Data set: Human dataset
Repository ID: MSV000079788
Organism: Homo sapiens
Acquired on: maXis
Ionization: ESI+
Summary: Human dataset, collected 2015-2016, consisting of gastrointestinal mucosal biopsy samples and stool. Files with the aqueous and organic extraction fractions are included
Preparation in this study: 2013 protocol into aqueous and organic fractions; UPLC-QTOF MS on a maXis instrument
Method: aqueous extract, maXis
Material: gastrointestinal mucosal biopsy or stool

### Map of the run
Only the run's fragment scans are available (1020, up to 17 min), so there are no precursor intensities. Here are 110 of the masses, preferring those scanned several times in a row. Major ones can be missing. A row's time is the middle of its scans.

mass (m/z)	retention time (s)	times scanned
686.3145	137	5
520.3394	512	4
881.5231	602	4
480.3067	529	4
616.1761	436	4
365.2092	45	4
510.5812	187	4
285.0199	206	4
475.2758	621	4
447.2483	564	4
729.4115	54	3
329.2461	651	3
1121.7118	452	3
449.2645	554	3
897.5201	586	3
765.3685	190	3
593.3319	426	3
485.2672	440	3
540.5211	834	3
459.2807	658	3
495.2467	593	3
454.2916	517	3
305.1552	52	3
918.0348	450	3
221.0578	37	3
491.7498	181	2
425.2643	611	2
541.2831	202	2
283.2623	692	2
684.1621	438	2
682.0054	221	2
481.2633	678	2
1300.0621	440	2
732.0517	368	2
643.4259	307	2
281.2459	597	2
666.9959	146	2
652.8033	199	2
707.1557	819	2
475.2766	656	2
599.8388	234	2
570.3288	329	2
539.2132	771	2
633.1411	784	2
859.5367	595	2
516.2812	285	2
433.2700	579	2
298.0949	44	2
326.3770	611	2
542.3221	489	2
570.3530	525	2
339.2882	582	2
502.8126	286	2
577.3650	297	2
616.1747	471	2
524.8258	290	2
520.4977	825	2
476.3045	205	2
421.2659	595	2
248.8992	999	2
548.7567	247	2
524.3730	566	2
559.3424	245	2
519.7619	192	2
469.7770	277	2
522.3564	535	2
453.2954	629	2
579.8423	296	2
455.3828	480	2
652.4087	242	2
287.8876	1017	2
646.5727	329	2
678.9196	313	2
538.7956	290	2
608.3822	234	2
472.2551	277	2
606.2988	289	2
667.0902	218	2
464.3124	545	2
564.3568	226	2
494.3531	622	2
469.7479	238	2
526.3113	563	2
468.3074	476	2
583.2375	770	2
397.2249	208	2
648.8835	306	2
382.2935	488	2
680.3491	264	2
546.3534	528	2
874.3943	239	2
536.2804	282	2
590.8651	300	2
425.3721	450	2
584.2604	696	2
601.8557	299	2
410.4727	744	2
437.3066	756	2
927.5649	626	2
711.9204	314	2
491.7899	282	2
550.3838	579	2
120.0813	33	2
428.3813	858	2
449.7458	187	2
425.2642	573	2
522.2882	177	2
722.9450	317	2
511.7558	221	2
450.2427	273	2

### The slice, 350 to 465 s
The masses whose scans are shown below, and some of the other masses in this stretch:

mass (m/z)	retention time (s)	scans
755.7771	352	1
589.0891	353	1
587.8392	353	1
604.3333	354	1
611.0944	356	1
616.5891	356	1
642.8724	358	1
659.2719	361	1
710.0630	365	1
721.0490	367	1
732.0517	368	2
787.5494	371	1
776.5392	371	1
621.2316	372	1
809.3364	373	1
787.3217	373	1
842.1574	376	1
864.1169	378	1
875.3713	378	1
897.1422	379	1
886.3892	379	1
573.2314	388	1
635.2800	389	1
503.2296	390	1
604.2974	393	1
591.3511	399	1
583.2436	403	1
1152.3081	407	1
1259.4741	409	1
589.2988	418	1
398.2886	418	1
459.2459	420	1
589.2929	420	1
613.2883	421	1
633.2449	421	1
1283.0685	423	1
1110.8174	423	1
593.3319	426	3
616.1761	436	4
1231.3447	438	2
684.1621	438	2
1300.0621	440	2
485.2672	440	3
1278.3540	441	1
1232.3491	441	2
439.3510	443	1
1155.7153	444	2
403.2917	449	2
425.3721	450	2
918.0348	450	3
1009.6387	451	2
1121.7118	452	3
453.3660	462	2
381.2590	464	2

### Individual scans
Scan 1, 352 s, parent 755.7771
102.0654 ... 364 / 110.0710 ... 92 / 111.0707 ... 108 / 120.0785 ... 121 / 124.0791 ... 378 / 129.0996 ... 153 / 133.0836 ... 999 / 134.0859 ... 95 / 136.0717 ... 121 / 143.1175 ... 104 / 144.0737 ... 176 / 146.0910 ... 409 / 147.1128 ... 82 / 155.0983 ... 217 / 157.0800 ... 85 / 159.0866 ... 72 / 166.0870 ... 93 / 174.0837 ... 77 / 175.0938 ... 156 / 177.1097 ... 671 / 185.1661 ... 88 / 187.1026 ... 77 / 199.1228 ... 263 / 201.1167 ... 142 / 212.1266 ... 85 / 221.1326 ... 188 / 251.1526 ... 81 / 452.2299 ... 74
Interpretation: Low-mass fragments fit 102.0654 C3H8N3O+. Formula: undetermined. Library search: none.

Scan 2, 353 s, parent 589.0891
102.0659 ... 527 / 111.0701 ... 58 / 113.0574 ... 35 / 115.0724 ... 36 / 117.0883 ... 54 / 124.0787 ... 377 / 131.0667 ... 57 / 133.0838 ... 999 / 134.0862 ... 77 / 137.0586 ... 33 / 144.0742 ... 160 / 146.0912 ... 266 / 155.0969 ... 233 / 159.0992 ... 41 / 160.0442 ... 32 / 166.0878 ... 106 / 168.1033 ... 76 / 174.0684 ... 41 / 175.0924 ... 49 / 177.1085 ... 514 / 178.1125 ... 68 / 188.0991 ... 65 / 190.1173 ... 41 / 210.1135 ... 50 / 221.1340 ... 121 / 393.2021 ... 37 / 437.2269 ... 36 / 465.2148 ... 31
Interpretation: Level 4: C22H17FN8O9S | [M+H]+.

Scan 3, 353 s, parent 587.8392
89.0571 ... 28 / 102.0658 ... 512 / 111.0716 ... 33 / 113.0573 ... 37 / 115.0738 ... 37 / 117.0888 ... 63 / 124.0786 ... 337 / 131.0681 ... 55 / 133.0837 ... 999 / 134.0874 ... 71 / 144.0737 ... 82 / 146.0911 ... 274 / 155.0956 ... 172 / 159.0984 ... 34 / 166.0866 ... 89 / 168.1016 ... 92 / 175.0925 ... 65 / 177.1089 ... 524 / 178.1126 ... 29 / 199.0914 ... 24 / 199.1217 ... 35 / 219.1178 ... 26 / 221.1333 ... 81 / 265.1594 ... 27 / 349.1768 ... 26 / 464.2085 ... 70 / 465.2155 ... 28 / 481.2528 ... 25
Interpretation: Low-mass fragments fit 166.0866 C9H12NO2+, 146.0911 C5H12N3O2+, 102.0658 C3H8N3O+. Formula: undetermined. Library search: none.

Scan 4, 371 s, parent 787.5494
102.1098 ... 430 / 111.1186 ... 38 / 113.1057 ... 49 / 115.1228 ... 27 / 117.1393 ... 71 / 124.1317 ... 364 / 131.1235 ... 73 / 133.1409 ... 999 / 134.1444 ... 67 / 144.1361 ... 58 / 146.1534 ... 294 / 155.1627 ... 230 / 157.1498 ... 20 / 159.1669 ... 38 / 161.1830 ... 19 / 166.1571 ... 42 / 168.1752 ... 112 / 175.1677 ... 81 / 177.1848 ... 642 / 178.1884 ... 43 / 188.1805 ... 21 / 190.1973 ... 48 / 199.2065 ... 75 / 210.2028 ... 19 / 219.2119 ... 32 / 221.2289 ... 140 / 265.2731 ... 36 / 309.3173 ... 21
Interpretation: Low-mass fragments fit 168.1752 C11H22N+, 146.1534 C8H20NO+. Formula: undetermined. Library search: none.

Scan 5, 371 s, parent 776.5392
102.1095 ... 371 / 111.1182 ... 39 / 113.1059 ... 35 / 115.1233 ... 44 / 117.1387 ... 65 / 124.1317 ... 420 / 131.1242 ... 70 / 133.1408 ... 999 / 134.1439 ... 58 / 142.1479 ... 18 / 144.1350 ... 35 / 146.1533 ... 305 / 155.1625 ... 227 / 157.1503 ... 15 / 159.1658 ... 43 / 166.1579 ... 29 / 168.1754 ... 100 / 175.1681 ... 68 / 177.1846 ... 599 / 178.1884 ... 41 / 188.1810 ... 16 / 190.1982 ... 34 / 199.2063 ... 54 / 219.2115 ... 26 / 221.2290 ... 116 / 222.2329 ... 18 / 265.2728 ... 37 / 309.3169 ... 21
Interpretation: Low-mass fragments fit 146.1533 C8H20NO+, 117.1387 C6H17N2+. Formula: undetermined. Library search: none.

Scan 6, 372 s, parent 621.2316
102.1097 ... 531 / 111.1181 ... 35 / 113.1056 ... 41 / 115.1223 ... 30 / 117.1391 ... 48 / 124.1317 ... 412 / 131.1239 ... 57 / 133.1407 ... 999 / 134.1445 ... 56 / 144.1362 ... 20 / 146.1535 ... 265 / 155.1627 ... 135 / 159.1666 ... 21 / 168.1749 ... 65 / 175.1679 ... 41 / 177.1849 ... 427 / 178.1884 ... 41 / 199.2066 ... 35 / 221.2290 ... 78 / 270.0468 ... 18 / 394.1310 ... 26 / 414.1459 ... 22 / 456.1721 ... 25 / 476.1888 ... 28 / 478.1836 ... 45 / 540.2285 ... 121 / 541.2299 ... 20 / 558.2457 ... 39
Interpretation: Low-mass fragments fit 168.1749 C11H22N+, 146.1535 C8H20NO+. Formula: undetermined. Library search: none.

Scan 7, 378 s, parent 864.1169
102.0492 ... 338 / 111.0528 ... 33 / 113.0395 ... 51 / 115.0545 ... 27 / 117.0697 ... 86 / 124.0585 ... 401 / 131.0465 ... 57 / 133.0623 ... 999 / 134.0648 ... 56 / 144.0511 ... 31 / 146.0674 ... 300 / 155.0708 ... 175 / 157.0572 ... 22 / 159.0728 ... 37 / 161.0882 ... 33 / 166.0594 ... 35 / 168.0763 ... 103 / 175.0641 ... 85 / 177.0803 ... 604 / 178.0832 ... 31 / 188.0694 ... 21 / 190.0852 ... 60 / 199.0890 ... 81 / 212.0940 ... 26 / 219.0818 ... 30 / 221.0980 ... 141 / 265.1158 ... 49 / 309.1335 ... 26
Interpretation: Low-mass fragments fit 155.0708 C8H11O3+, 117.0697 C9H9+. Formula: undetermined. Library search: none.

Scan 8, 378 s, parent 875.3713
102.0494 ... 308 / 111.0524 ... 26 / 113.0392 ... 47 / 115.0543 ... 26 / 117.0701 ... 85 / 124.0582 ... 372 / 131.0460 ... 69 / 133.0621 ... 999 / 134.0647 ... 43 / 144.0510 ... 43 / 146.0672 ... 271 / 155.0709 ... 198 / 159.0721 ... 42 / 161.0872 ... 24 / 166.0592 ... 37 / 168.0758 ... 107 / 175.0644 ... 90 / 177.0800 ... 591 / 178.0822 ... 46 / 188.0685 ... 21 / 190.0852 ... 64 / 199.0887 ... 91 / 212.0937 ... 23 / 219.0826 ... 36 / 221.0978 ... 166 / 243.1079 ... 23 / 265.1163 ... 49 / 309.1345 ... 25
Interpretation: Low-mass fragments fit 168.0758 C7H10N3O2+, 117.0701 C9H9+. Formula: undetermined. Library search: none.

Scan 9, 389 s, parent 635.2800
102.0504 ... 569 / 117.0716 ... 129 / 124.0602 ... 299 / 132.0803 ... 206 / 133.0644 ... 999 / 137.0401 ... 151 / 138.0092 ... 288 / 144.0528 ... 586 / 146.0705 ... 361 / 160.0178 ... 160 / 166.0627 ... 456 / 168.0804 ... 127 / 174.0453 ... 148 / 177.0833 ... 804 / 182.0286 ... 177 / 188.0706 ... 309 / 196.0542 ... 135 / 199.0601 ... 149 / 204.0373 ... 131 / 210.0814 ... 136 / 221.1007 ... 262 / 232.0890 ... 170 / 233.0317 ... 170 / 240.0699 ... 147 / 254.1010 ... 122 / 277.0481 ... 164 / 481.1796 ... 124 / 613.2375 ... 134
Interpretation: Low-mass fragments fit 146.0705 C8H8N3+, 132.0803 C9H10N+. Formula: undetermined. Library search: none.

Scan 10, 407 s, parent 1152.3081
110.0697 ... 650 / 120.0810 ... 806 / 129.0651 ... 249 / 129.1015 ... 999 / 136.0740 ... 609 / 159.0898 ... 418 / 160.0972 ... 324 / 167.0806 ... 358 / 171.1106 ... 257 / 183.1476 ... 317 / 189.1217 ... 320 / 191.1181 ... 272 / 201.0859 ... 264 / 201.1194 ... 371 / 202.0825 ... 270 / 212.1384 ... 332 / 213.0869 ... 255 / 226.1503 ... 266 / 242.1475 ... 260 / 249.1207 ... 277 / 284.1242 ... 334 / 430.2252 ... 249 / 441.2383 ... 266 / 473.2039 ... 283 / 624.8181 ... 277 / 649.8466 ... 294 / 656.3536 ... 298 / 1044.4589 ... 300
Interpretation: Low-mass fragments fit 160.0972 C7H14NO3+, 129.0651 C5H9N2O2+, 120.0810 C8H10N+. Formula: undetermined. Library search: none.

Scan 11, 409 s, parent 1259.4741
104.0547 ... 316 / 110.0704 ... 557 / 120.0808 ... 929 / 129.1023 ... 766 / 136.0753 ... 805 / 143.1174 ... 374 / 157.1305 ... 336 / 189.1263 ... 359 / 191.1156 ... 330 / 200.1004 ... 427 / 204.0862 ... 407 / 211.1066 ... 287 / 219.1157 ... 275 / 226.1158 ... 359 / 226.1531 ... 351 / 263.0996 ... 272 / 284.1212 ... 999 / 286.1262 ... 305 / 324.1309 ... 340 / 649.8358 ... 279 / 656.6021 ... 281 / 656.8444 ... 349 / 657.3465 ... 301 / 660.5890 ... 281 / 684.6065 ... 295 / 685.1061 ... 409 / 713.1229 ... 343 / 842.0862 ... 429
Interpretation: Low-mass fragments fit 129.1023 C6H13N2O+, 120.0808 C8H10N+, 110.0704 C5H8N3+. Formula: undetermined. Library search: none.

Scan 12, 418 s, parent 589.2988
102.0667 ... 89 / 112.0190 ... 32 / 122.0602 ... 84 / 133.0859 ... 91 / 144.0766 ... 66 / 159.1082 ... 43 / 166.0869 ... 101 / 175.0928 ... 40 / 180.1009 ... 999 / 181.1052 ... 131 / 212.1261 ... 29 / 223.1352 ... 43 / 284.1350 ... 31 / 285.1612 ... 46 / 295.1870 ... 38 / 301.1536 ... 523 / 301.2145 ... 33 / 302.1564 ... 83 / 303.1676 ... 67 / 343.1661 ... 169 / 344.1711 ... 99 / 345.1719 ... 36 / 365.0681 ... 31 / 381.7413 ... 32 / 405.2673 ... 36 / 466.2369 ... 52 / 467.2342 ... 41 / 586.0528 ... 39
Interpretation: Assigned ions: 343.1661 C19H23N2O4+, 301.1536 C17H21N2O3+, 180.1009 C10H14NO2+, 102.0667 C3H8N3O+. C33H41N4O6+; most likely C33H40N4O6 as [M+H]+. No structure assigned. Estimated probability 0.91. Likely class: Tetrapyrroles and derivatives.
Ranked candidates for C33H40N4O6 [M+H]+:
  0.23 C=CC1=C(C)C(Cc2[nH]c(Cc3[nH]c(CC4NC(=O)C(C)=C4C=C)c(C)c3CCC(=O)O)c(CCC(=O)O)c2C)NC1=O
  0.03 CCC1=C(C)C(=O)NC1=Cc1[nH]c(Cc2[nH]c(C=C3NC(=O)C(C)=C3CC)c(C)c2CCC(=O)O)c(CCC(=O)O)c1C
  0.03 C=CC1=C(C)C(Cc2[nH]c(Cc3[nH]c(CC4NC(=O)C(C=C)=C4C)c(C)c3CCC(=O)O)c(CCC(=O)O)c2C)NC1=O (in silico)
  0.71 none of these

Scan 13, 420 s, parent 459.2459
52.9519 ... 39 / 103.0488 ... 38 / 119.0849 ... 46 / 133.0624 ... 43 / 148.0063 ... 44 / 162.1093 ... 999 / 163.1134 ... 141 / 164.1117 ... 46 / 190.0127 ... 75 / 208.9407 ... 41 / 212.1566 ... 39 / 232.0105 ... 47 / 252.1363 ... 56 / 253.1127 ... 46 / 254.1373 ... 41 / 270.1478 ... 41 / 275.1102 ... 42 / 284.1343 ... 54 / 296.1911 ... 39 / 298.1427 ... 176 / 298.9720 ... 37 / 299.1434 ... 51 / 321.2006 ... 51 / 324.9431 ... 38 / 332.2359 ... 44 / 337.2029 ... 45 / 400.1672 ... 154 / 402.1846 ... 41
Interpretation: Best ion formula, uncertain: C21H41NaO7P+. This ion alone may not settle the call. Much of the strong signal is not assigned to this ion.

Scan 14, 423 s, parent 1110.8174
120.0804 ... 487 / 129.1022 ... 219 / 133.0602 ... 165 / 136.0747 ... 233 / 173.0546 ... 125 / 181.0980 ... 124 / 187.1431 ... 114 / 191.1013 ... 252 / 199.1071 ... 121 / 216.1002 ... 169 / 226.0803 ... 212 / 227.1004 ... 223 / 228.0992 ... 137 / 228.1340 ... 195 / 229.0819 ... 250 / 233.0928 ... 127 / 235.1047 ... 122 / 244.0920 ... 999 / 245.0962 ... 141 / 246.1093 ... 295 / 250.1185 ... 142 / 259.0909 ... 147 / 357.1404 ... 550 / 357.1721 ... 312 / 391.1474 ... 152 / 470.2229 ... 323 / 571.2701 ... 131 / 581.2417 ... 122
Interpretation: Low-mass fragments fit 173.0546 C6H9N2O4+, 129.1022 C6H13N2O+, 120.0804 C8H10N+. Formula: undetermined. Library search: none.

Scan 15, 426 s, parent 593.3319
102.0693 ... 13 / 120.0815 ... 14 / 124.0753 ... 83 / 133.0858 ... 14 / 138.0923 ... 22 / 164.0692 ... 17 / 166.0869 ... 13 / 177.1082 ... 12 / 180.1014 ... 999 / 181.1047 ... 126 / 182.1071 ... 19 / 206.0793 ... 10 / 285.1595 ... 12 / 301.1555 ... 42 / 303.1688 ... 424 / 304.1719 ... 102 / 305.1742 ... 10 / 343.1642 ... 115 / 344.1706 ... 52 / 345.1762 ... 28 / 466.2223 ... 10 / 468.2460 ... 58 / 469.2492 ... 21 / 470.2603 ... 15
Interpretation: Tentatively Urobilinogen, CCC1=C(C)C(Cc2[nH]c(Cc3[nH]c(CC4NC(=O)C(C)=C4CC)c(C)c3CCC(=O)O)c(CCC(=O)O)c2C)NC1=O (C33H44N4O6, [M+H]+). Estimated probability 0.65. Likely class: Tetrapyrroles and derivatives.
Ranked candidates for C33H44N4O6 [M+H]+:
  0.65 Urobilinogen, CCC1=C(C)C(Cc2[nH]c(Cc3[nH]c(CC4NC(=O)C(C)=C4CC)c(C)c3CCC(=O)O)c(CCC(=O)O)c2C)NC1=O
  0.06 CCC1=C(C)C(Cc2[nH]c(Cc3[nH]c(CC4NC(=O)C(CC)=C4C)c(C)c3CCC(=O)O)c(CCC(=O)O)c2C)NC1=O
  0.29 none of these

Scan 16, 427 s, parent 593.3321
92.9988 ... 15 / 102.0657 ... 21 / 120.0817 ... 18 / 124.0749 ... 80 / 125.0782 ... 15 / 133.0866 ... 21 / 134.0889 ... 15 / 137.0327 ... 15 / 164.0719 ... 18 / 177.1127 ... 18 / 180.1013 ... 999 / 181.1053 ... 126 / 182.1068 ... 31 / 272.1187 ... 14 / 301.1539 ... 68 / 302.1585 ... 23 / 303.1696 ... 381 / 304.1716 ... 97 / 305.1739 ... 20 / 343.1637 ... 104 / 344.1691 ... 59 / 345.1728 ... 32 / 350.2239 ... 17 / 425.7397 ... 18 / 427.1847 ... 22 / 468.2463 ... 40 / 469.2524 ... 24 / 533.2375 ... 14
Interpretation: Tentatively Urobilinogen, CCC1=C(C)C(Cc2[nH]c(Cc3[nH]c(CC4NC(=O)C(C)=C4CC)c(C)c3CCC(=O)O)c(CCC(=O)O)c2C)NC1=O (C33H44N4O6, [M+H]+). Estimated probability 0.67. Likely class: Tetrapyrroles and derivatives.
Ranked candidates for C33H44N4O6 [M+H]+:
  0.67 Urobilinogen, CCC1=C(C)C(Cc2[nH]c(Cc3[nH]c(CC4NC(=O)C(C)=C4CC)c(C)c3CCC(=O)O)c(CCC(=O)O)c2C)NC1=O
  0.06 CCC1=C(C)C(Cc2[nH]c(Cc3[nH]c(CC4NC(=O)C(CC)=C4C)c(C)c3CCC(=O)O)c(CCC(=O)O)c2C)NC1=O
  0.27 none of these

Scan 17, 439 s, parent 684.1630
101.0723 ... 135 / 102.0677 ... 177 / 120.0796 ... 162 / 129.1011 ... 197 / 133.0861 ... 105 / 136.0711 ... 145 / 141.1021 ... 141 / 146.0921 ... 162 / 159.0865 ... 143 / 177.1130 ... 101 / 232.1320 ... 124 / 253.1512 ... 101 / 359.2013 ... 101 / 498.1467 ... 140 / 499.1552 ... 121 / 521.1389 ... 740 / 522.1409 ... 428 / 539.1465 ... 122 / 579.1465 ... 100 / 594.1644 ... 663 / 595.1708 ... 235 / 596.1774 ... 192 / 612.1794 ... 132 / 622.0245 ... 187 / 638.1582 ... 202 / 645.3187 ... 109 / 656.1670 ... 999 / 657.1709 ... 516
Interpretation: Losses from the precursor: CO to 656.1670, CH2O2 to 638.1582. Low-mass fragments fit 141.1021 C7H13N2O+, 133.0861 C6H13O3+, 120.0796 C8H10N+. Formula: undetermined. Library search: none.

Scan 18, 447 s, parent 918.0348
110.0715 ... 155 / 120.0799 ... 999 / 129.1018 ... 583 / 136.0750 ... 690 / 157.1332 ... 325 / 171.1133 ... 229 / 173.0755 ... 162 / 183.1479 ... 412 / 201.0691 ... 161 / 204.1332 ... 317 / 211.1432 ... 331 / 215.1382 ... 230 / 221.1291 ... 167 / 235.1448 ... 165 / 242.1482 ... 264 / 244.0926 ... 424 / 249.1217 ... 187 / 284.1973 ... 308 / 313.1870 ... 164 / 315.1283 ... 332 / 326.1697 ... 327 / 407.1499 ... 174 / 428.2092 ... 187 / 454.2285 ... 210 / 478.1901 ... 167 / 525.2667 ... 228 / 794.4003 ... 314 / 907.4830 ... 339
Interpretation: Low-mass fragments fit 120.0799 C8H10N+. Formula: undetermined. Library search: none.

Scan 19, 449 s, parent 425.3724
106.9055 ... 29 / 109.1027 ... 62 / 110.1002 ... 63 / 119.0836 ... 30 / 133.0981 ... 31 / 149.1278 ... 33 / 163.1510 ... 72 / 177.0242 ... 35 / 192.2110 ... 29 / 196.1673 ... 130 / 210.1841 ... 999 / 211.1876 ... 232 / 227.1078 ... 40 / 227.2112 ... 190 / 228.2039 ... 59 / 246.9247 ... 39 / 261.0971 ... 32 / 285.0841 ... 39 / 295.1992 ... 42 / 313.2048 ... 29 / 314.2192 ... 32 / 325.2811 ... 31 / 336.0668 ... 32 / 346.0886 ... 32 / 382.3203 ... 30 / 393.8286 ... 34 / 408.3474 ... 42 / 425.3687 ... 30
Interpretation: Best ion formula, uncertain: C25H49N2O3+. Estimated probability 0.86.

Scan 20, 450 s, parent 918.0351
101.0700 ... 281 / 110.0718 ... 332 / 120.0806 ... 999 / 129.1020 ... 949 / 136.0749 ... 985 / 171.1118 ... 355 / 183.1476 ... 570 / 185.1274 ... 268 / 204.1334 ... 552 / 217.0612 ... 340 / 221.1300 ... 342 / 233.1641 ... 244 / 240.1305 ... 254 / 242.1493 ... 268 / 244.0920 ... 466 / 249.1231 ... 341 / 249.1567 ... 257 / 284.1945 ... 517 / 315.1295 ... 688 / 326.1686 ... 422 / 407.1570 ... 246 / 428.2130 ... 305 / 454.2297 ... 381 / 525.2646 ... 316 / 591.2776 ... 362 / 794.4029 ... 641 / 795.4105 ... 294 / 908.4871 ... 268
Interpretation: Low-mass fragments fit 129.1020 C6H13N2O+, 120.0806 C8H10N+, 101.0700 C4H9N2O+. Formula: undetermined. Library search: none.

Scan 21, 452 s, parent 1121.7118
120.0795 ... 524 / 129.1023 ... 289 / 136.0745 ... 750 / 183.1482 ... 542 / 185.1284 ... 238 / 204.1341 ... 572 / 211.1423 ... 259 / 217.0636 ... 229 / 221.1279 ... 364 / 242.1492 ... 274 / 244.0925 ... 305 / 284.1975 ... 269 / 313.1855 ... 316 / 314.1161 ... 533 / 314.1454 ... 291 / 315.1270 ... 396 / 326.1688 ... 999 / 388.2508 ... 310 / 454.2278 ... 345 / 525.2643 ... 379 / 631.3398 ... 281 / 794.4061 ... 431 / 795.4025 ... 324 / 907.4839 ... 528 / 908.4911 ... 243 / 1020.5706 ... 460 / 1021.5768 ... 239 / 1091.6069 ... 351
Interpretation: Low-mass fragments fit 129.1023 C6H13N2O+. Formula: undetermined. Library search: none.

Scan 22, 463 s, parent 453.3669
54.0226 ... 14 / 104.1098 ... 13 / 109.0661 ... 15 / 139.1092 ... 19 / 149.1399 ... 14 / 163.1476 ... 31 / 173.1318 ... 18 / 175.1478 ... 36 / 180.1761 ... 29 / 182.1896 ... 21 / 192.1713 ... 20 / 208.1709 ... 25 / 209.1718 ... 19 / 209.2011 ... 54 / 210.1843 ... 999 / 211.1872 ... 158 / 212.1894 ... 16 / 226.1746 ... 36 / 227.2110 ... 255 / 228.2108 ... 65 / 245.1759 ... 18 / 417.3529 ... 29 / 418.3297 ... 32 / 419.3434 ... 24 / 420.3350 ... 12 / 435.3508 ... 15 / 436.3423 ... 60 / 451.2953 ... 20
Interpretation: Assigned product ions: 227.2110 C13H27N2O+, 210.1843 C13H24NO+. Best ion formula, uncertain: C26H49N2O4+. Estimated probability 0.85.

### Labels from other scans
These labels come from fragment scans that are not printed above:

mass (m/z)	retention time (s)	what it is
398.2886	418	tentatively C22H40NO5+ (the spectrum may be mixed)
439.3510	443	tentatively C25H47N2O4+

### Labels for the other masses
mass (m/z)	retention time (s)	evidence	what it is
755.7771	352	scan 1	unassigned
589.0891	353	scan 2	probably C22H17FN8O9S [M+H]+
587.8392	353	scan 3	unassigned
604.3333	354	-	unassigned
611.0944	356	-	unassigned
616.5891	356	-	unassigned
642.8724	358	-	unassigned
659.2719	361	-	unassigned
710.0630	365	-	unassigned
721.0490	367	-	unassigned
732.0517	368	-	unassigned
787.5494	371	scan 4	unassigned
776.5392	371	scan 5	unassigned
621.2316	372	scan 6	unassigned
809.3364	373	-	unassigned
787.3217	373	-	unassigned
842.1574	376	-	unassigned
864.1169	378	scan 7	unassigned
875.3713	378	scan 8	unassigned
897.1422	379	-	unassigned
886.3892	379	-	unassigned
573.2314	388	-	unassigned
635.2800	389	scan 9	unassigned
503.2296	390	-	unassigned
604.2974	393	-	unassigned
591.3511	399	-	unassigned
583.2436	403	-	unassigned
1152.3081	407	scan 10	unassigned
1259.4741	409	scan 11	unassigned
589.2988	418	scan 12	probably C33H40N4O6 [M+H]+
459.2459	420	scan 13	tentatively C21H41NaO7P+ (the spectrum may be mixed)
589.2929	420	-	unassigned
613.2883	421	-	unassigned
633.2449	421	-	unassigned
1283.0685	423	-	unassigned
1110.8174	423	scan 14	unassigned
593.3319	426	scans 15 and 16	tentatively Urobilinogen, C33H44N4O6 [M+H]+
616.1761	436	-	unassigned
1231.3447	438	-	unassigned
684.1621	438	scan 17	unassigned
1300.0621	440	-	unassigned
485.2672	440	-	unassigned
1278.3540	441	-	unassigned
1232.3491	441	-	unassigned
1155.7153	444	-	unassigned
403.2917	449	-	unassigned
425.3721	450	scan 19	tentatively C25H49N2O3+
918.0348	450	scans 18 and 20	unassigned
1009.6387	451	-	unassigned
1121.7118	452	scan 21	unassigned
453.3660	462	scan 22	tentatively C26H49N2O4+
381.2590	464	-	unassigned